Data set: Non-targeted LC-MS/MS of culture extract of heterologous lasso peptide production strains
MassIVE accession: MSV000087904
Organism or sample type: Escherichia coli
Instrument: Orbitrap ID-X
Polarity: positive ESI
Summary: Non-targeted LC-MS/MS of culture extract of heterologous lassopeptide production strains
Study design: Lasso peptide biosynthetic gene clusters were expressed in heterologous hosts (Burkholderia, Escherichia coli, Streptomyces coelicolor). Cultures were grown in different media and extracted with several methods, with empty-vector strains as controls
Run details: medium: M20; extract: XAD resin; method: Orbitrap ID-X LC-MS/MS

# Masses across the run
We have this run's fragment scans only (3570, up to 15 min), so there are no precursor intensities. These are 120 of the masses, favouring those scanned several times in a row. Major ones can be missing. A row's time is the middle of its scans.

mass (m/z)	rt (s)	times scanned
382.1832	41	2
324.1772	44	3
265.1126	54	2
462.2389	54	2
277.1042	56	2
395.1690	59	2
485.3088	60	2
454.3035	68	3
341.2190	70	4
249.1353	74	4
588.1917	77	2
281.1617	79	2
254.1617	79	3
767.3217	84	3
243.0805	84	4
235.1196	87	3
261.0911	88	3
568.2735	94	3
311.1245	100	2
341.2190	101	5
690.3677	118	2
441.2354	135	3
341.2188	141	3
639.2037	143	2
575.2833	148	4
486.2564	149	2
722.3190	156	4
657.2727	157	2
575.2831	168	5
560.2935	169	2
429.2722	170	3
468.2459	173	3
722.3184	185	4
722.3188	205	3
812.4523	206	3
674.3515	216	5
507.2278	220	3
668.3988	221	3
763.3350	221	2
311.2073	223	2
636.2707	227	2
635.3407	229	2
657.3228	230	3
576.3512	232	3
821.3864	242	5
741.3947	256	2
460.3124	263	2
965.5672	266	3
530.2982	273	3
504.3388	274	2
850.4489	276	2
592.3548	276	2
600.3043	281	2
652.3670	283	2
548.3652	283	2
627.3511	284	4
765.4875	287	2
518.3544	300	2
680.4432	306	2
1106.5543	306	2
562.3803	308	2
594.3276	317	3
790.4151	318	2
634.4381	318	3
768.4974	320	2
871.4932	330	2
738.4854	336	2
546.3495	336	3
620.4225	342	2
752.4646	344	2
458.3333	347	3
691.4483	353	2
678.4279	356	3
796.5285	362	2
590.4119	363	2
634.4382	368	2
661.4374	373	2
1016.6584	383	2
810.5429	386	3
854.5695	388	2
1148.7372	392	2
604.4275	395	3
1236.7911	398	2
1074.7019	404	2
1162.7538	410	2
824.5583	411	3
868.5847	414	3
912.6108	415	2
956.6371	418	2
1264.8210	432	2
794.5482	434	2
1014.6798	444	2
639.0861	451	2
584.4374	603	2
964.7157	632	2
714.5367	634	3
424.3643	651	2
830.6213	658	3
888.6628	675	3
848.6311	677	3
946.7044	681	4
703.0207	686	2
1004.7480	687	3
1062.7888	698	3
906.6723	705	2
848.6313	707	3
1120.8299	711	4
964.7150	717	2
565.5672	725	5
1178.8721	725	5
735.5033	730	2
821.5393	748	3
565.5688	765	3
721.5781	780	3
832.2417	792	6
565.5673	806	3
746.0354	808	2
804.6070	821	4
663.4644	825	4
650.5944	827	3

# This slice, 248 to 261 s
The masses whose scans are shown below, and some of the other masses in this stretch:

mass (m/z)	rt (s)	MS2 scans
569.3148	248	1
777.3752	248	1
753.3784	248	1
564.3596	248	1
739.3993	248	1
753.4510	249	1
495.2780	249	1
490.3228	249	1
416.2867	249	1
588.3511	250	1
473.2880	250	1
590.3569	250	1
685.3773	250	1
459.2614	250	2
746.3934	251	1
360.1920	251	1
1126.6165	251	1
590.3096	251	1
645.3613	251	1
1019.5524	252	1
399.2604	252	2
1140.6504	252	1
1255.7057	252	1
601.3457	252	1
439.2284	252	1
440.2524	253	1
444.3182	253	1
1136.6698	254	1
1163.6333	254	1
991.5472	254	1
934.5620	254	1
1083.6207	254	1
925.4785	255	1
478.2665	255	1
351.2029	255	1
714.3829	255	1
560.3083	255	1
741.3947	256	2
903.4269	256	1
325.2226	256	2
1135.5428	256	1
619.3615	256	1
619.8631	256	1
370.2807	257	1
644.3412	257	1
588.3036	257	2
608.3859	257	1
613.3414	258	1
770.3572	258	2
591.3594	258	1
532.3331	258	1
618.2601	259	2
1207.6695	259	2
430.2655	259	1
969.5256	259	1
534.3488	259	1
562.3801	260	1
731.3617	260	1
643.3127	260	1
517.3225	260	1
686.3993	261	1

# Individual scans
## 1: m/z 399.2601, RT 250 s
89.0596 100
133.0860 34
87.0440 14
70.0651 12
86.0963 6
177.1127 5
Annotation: Small ions: 89.0596 C4H9O2+, 87.0440 C4H7O2+, 86.0963 C5H12N+, 70.0651 C4H8N+. Often a marker: 89.0596 (polyethylene glycol unit); isomers are possible. Ranked ion formulas (unconfirmed): C19H35N4O5+, score 0.11. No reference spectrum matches.

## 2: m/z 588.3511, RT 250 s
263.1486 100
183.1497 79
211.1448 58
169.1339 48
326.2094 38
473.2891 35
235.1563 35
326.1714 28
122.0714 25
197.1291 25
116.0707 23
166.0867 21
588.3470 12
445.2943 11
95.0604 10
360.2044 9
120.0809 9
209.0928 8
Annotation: Tentative composition C29H46N7O6+.
Assigned peaks: 588.3470 precursor | 326.2094 C17H24N7+ | 263.1486 C12H23O6+ | 235.1563 C12H19N4O+ | 211.1448 C11H19N2O2+ | 209.0928 C10H13N2O3+ | 197.1291 C10H17N2O2+ | 183.1497 C10H19N2O+ | 169.1339 C9H17N2O+ | 166.0867 C9H12NO2+ | 122.0714 C6H8N3+ | 120.0809 C8H10N+ | 116.0707 C5H10NO2+ | 95.0604 C5H7N2+

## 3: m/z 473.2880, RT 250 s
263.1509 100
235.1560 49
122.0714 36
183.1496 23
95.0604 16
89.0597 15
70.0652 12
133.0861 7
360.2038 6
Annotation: Small ions: 122.0714 C6H8N3+, 95.0604 C5H7N2+, 89.0597 C4H9O2+, 70.0652 C4H8N+. Ranked ion formulas (unconfirmed): C24H37N6O4+, score 0.17. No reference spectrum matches.

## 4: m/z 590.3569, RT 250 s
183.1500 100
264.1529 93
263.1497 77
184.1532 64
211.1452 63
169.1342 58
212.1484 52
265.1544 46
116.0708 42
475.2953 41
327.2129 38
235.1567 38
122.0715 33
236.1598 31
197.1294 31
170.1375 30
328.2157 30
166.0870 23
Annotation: Small ions: 169.1342 C9H17N2O+, 166.0870 C9H12NO2+, 122.0715 C6H8N3+, 116.0708 C5H10NO2+. Formula: undetermined. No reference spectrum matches.

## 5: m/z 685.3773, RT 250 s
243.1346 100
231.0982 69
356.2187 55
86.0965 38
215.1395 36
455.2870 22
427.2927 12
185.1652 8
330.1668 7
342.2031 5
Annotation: Ion C31H53N6O11+, likely [M+H]+ of C31H52N6O11; structure open.
Assigned peaks: 427.2927 C21H39N4O5+ | 356.2187 C17H30N3O5+ | 342.2031 C16H28N3O5+ | 330.1668 C14H24N3O6+ | 215.1395 C10H19N2O3+ | 185.1652 C10H21N2O+ | 86.0965 C5H12N+

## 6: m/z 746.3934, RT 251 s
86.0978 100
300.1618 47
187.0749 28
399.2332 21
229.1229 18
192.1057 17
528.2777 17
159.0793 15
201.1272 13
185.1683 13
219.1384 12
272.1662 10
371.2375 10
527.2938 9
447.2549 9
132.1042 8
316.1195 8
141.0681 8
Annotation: Ion C32H56N7O13+, likely [M+H]+ of C32H55N7O13; structure open. A better scan would help confirm this.
Assigned peaks: 527.2938 C21H43N4O11+ | 316.1195 C18H14N5O+ | 300.1618 C7H22N7O6+ | 229.1229 C15H17O2+ | 219.1384 C14H19O2+ | 201.1272 C14H17O+ | 187.0749 C12H11O2+ | 159.0793 C9H9N3+•

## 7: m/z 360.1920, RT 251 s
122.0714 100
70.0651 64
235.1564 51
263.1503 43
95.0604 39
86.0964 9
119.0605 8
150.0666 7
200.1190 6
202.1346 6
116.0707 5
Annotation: Tentative composition C19H26N3O4+. May be an in-source fragment.
Assigned peaks: 235.1564 C14H21NO2+• | 202.1346 C12H16N3+ | 200.1190 C12H14N3+ | 150.0666 C7H8N3O+ | 122.0714 C6H8N3+ | 119.0605 C7H7N2+ | 116.0707 C5H10NO2+ | 95.0604 C5H7N2+ | 86.0964 C5H12N+ | 70.0651 C4H8N+

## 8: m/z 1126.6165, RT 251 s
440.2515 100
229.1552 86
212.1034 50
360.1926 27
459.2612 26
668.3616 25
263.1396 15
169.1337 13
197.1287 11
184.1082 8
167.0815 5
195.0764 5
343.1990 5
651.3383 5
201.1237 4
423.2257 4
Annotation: Small ions: 169.1337 C9H17N2O+, 167.0815 C8H11N2O2+. Formula: undetermined. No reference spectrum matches.

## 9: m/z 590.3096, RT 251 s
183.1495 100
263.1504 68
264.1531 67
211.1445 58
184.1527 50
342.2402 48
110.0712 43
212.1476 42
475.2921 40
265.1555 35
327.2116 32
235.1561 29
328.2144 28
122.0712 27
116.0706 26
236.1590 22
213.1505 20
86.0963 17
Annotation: Tentative composition C29H42N5O8+. The selected precursor is its M+2 isotope peak.

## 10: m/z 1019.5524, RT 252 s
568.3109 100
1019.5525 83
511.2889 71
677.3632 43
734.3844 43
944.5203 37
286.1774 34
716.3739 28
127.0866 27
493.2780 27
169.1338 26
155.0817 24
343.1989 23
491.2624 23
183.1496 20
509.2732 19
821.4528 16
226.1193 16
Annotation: Precursor loses C2H5NO2 to 944.5203. Small ions: 169.1338 C9H17N2O+, 155.0817 C7H11N2O2+, 127.0866 C6H11N2O+. Formula: undetermined. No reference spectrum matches.

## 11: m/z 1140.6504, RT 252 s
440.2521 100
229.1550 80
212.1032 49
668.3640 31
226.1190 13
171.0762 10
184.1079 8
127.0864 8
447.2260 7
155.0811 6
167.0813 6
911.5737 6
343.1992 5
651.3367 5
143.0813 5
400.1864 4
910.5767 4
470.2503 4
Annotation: Small ions: 171.0762 C7H11N2O3+, 167.0813 C8H11N2O2+, 127.0864 C6H11N2O+. Formula: undetermined. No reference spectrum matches.

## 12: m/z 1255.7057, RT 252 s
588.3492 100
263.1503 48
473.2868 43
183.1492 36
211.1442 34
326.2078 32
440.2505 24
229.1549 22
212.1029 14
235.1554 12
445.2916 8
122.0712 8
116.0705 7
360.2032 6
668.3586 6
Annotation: Small ions: 122.0712 C6H8N3+, 116.0705 C5H10NO2+. Formula: undetermined. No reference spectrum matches.

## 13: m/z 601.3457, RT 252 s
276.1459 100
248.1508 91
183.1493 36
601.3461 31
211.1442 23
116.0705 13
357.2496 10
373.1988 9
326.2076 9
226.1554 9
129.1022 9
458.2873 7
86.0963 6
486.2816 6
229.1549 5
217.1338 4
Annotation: Small ions: 129.1022 C6H13N2O+, 116.0705 C5H10NO2+, 86.0963 C5H12N+. Formula: undetermined. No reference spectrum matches.

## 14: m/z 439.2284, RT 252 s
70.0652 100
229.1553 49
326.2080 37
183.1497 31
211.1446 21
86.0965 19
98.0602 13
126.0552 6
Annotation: Small ions: 126.0552 C6H8NO2+, 98.0602 C5H8NO+, 86.0965 C5H12N+, 70.0652 C4H8N+. Often a marker: 86.0965 (leucine or isoleucine immonium), 70.0652 (proline immonium); isomers are possible. Formula: undetermined. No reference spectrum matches.

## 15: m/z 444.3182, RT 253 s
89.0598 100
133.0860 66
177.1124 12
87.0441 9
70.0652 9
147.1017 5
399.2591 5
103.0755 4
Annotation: Tentative composition C20H46NO9+.
Assigned peaks: 399.2591 C18H39O9+ | 177.1124 C8H17O4+ | 147.1017 C7H15O3+ | 103.0755 C5H11O2+ | 89.0598 C4H9O2+ | 87.0441 C4H7O2+ | 70.0652 C4H8N+

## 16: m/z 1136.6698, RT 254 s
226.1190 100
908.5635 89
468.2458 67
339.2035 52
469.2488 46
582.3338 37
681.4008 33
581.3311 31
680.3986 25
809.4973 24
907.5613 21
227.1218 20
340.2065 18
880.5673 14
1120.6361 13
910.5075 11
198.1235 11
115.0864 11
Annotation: Small ions: 115.0864 C5H11N2O+. Formula: undetermined. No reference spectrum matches.

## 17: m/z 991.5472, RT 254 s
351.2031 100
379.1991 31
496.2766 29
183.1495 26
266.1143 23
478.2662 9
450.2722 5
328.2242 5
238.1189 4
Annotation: Tentative composition C46H75N10O14+.
Assigned peaks: 238.1189 C11H16N3O3+ | 183.1495 C10H19N2O+
Candidates for C23H37N5O7 [2M+H]+, with the chance of each: CCC(C)C(NC(=O)C1CCCN1C(=O)CNC(=O)C1CCC(=O)N1)C(=O)NC(C(=O)O)C(C)C (in silico) 0.10 | none of these 0.90

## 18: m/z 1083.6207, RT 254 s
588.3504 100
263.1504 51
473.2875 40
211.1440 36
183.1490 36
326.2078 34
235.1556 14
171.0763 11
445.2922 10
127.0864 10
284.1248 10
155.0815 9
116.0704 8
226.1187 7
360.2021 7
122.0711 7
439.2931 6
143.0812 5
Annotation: Small ions: 171.0763 C7H11N2O3+, 155.0815 C7H11N2O2+, 143.0812 C6H11N2O2+, 127.0864 C6H11N2O+, 122.0711 C6H8N3+, 116.0704 C5H10NO2+. Formula: undetermined. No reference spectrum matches.

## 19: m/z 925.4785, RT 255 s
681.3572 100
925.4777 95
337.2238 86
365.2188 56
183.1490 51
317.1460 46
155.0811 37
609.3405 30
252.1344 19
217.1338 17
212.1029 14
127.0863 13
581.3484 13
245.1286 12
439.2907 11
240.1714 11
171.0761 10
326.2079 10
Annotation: Tentative composition C44H65N10O12+.
Assigned peaks: 925.4777 precursor | 337.2238 C17H29N4O3+ | 252.1344 C12H18N3O3+ | 245.1286 C14H17N2O2+ | 240.1714 C12H22N3O2+ | 217.1338 C13H17N2O+ | 212.1029 C9H14N3O3+ | 183.1490 C10H19N2O+ | 171.0761 C7H11N2O3+ | 155.0811 C7H11N2O2+ | 127.0863 C6H11N2O+

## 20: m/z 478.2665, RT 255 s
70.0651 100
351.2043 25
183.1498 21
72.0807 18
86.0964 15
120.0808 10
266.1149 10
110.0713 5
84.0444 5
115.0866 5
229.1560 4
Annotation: Tentative composition C23H36N5O6+.
Assigned peaks: 266.1149 C14H18O5+• | 183.1498 C10H19N2O+ | 120.0808 C8H10N+ | 115.0866 C5H11N2O+ | 110.0713 C5H8N3+ | 86.0964 C5H12N+ | 84.0444 C4H6NO+ | 72.0807 C4H10N+ | 70.0651 C4H8N+

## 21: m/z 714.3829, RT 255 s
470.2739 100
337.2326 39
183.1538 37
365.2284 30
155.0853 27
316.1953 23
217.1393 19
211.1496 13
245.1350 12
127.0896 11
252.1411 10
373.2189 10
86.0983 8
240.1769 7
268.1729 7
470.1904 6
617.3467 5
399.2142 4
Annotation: Ion C35H52N7O9+, likely [M+H]+ of C35H51N7O9; structure open. A better scan would help confirm this.
Assigned peaks: 617.3467 C34H45N6O5+ | 337.2326 C15H33N2O6+ | 316.1953 C8H26N7O6+ | 268.1729 C7H22N7O4+ | 245.1350 C8H17N6O3+ | 155.0853 C12H11+
Candidates for C35H51N7O9 [M+H]+, with the chance of each: CCC(C)C(NC(=O)C1CCCN1C(=O)CNC(=O)C1CCCN1C(=O)C(Cc1ccccc1)NC(=O)C1CCCN1)C(=O)NC(CO)C(=O)O (in silico) 0.11 | none of these 0.89

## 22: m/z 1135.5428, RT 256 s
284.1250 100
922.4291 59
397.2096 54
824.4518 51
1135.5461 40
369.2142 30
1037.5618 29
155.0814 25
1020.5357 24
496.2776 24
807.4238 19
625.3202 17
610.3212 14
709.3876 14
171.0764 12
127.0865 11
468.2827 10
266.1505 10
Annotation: Precursor loses H3PO4 to 1037.5618. Small ions: 171.0764 C7H11N2O3+, 155.0814 C7H11N2O2+, 127.0865 C6H11N2O+. Formula: undetermined. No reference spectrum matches.

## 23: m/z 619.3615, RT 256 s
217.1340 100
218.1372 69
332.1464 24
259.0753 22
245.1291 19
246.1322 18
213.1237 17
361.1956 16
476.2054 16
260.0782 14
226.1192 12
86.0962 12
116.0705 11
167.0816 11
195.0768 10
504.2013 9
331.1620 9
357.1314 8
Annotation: Small ions: 167.0816 C8H11N2O2+, 116.0705 C5H10NO2+, 86.0962 C5H12N+. Formula: undetermined. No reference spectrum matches.

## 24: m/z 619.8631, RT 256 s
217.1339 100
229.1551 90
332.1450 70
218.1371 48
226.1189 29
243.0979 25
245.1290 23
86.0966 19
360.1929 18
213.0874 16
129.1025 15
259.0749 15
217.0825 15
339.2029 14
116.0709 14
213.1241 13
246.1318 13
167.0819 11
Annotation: Small ions: 167.0819 C8H11N2O2+, 129.1025 C6H13N2O+, 116.0709 C5H10NO2+, 86.0966 C5H12N+. Often a marker: 86.0966 (leucine or isoleucine immonium); isomers are possible. Formula: undetermined. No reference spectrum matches.

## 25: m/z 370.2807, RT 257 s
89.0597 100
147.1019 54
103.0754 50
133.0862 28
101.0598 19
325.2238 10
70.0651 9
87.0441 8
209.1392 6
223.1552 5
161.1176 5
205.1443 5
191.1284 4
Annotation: Ion C17H40NO7+, likely [M+NH4]+ of C17H36O7; structure open.
Assigned peaks: 209.1392 C9H21O5+ | 191.1284 C9H19O4+ | 161.1176 C8H17O3+ | 147.1019 C7H15O3+ | 103.0754 C5H11O2+ | 101.0598 C5H9O2+ | 89.0597 C4H9O2+ | 87.0441 C4H7O2+

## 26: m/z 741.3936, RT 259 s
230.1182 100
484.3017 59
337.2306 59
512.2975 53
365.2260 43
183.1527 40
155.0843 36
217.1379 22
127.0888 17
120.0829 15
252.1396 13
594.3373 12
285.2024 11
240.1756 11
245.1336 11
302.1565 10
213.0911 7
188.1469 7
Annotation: Ion C36H53N8O9+, likely [M+H]+ of C36H52N8O9; structure open.
Assigned peaks: 337.2306 C11H29N8O4+ | 285.2024 C12H25N6O2+ | 245.1336 C19H17+ | 240.1756 C17H22N+ | 230.1182 C14H16NO2+ | 213.0911 C14H13O2+
Candidates for C36H52N8O9 [M+H]+, with the chance of each: CCC(C)C(NC(=O)C1CCCN1C(=O)CNC(=O)C1CCCN1C(=O)C(N)Cc1ccccc1)C(=O)N1CCCC1C(=O)NC(CC(N)=O)C(=O)O 0.47 | none of these 0.53

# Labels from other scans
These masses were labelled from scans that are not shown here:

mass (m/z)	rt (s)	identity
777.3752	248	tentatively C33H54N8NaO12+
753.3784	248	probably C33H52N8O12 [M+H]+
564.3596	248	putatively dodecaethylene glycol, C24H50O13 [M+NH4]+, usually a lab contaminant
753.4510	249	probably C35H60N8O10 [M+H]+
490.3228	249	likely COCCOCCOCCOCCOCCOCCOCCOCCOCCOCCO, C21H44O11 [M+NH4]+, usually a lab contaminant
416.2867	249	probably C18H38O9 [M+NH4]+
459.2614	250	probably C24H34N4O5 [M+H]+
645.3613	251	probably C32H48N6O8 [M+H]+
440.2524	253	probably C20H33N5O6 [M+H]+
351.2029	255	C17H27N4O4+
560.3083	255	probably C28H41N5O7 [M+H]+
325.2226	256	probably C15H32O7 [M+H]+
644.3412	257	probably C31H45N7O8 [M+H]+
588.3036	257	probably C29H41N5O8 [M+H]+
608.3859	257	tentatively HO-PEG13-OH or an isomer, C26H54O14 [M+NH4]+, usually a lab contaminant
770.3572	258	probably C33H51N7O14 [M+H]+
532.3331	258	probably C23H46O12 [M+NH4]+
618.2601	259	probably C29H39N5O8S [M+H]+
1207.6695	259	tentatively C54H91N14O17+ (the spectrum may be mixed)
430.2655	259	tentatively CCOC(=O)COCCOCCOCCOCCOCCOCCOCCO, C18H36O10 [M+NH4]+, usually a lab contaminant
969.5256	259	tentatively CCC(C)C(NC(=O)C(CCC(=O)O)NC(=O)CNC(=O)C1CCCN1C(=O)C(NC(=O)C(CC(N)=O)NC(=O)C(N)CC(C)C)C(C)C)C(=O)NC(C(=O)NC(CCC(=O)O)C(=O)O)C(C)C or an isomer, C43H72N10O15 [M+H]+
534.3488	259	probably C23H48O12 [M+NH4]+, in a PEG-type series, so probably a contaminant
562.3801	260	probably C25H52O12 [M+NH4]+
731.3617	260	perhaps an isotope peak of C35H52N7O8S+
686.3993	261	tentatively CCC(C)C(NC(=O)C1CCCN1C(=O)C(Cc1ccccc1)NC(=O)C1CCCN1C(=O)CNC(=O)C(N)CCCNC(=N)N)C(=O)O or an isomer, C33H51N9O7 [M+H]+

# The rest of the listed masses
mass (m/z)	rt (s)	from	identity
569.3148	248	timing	probably [M+Na]+ of the molecule that gives 564.3596 (putatively dodecaethylene glycol), usually a lab contaminant
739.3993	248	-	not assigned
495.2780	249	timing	probably [M+Na]+ of the molecule that gives 490.3228 (likely COCCOCCOCCOCCOCCOCCOCCOCCOCCOCCO), usually a lab contaminant
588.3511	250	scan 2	tentatively C29H46N7O6+
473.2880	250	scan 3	not assigned
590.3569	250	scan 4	not assigned
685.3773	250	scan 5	probably C31H52N6O11 [M+H]+
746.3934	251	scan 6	probably C32H55N7O13 [M+H]+
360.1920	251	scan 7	tentatively C19H26N3O4+
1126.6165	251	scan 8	not assigned
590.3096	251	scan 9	perhaps an isotope peak of C29H42N5O8+
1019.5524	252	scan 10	not assigned
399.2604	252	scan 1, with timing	probably [M+H]+ of the molecule that gives 416.2867 (C18H38O9)
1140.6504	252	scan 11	not assigned
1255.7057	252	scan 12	not assigned
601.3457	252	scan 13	not assigned
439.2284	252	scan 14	not assigned
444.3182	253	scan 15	tentatively C20H46NO9+
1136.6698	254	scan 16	not assigned
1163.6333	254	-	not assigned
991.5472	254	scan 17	tentatively C46H75N10O14+
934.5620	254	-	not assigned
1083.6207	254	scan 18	not assigned
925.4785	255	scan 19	tentatively C44H65N10O12+
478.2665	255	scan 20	tentatively C23H36N5O6+
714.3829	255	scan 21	probably C35H51N7O9 [M+H]+
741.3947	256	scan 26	probably C36H52N8O9 [M+H]+
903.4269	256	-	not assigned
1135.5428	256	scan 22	not assigned
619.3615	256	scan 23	not assigned
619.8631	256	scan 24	not assigned
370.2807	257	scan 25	probably C17H36O7 [M+NH4]+
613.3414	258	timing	probably [M+Na]+ of the molecule that gives 608.3859 (tentatively HO-PEG13-OH or an isomer), usually a lab contaminant
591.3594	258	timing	probably [M+H]+ of the molecule that gives 608.3859 (tentatively HO-PEG13-OH or an isomer), usually a lab contaminant
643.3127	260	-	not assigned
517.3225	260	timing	probably [M+H]+ of the molecule that gives 534.3488 (C23H48O12), in a PEG-type series, so probably a contaminant

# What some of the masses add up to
- At 248 s, 2 masses probably come from one molecule, putatively dodecaethylene glycol (C24H50O13), usually a lab contaminant: 564.3596 [M+NH4]+ and 569.3148 [M+Na]+.
- At 249 s, 2 masses probably come from one molecule, likely COCCOCCOCCOCCOCCOCCOCCOCCOCCOCCO (C21H44O11), usually a lab contaminant: 490.3228 [M+NH4]+ and 495.2780 [M+Na]+.
- At 249 s, 2 masses probably come from one molecule, C18H38O9: 416.2867 [M+NH4]+ and 399.2604 [M+H]+.
- At 257 s, 3 masses probably come from one molecule, tentatively HO-PEG13-OH or an isomer (C26H54O14), usually a lab contaminant: 608.3859 [M+NH4]+, 591.3594 [M+H]+ and 613.3414 [M+Na]+.
- At 259 s, 2 masses probably come from one molecule, C23H48O12, in a PEG-type series, so probably a contaminant: 534.3488 [M+NH4]+ and 517.3225 [M+H]+.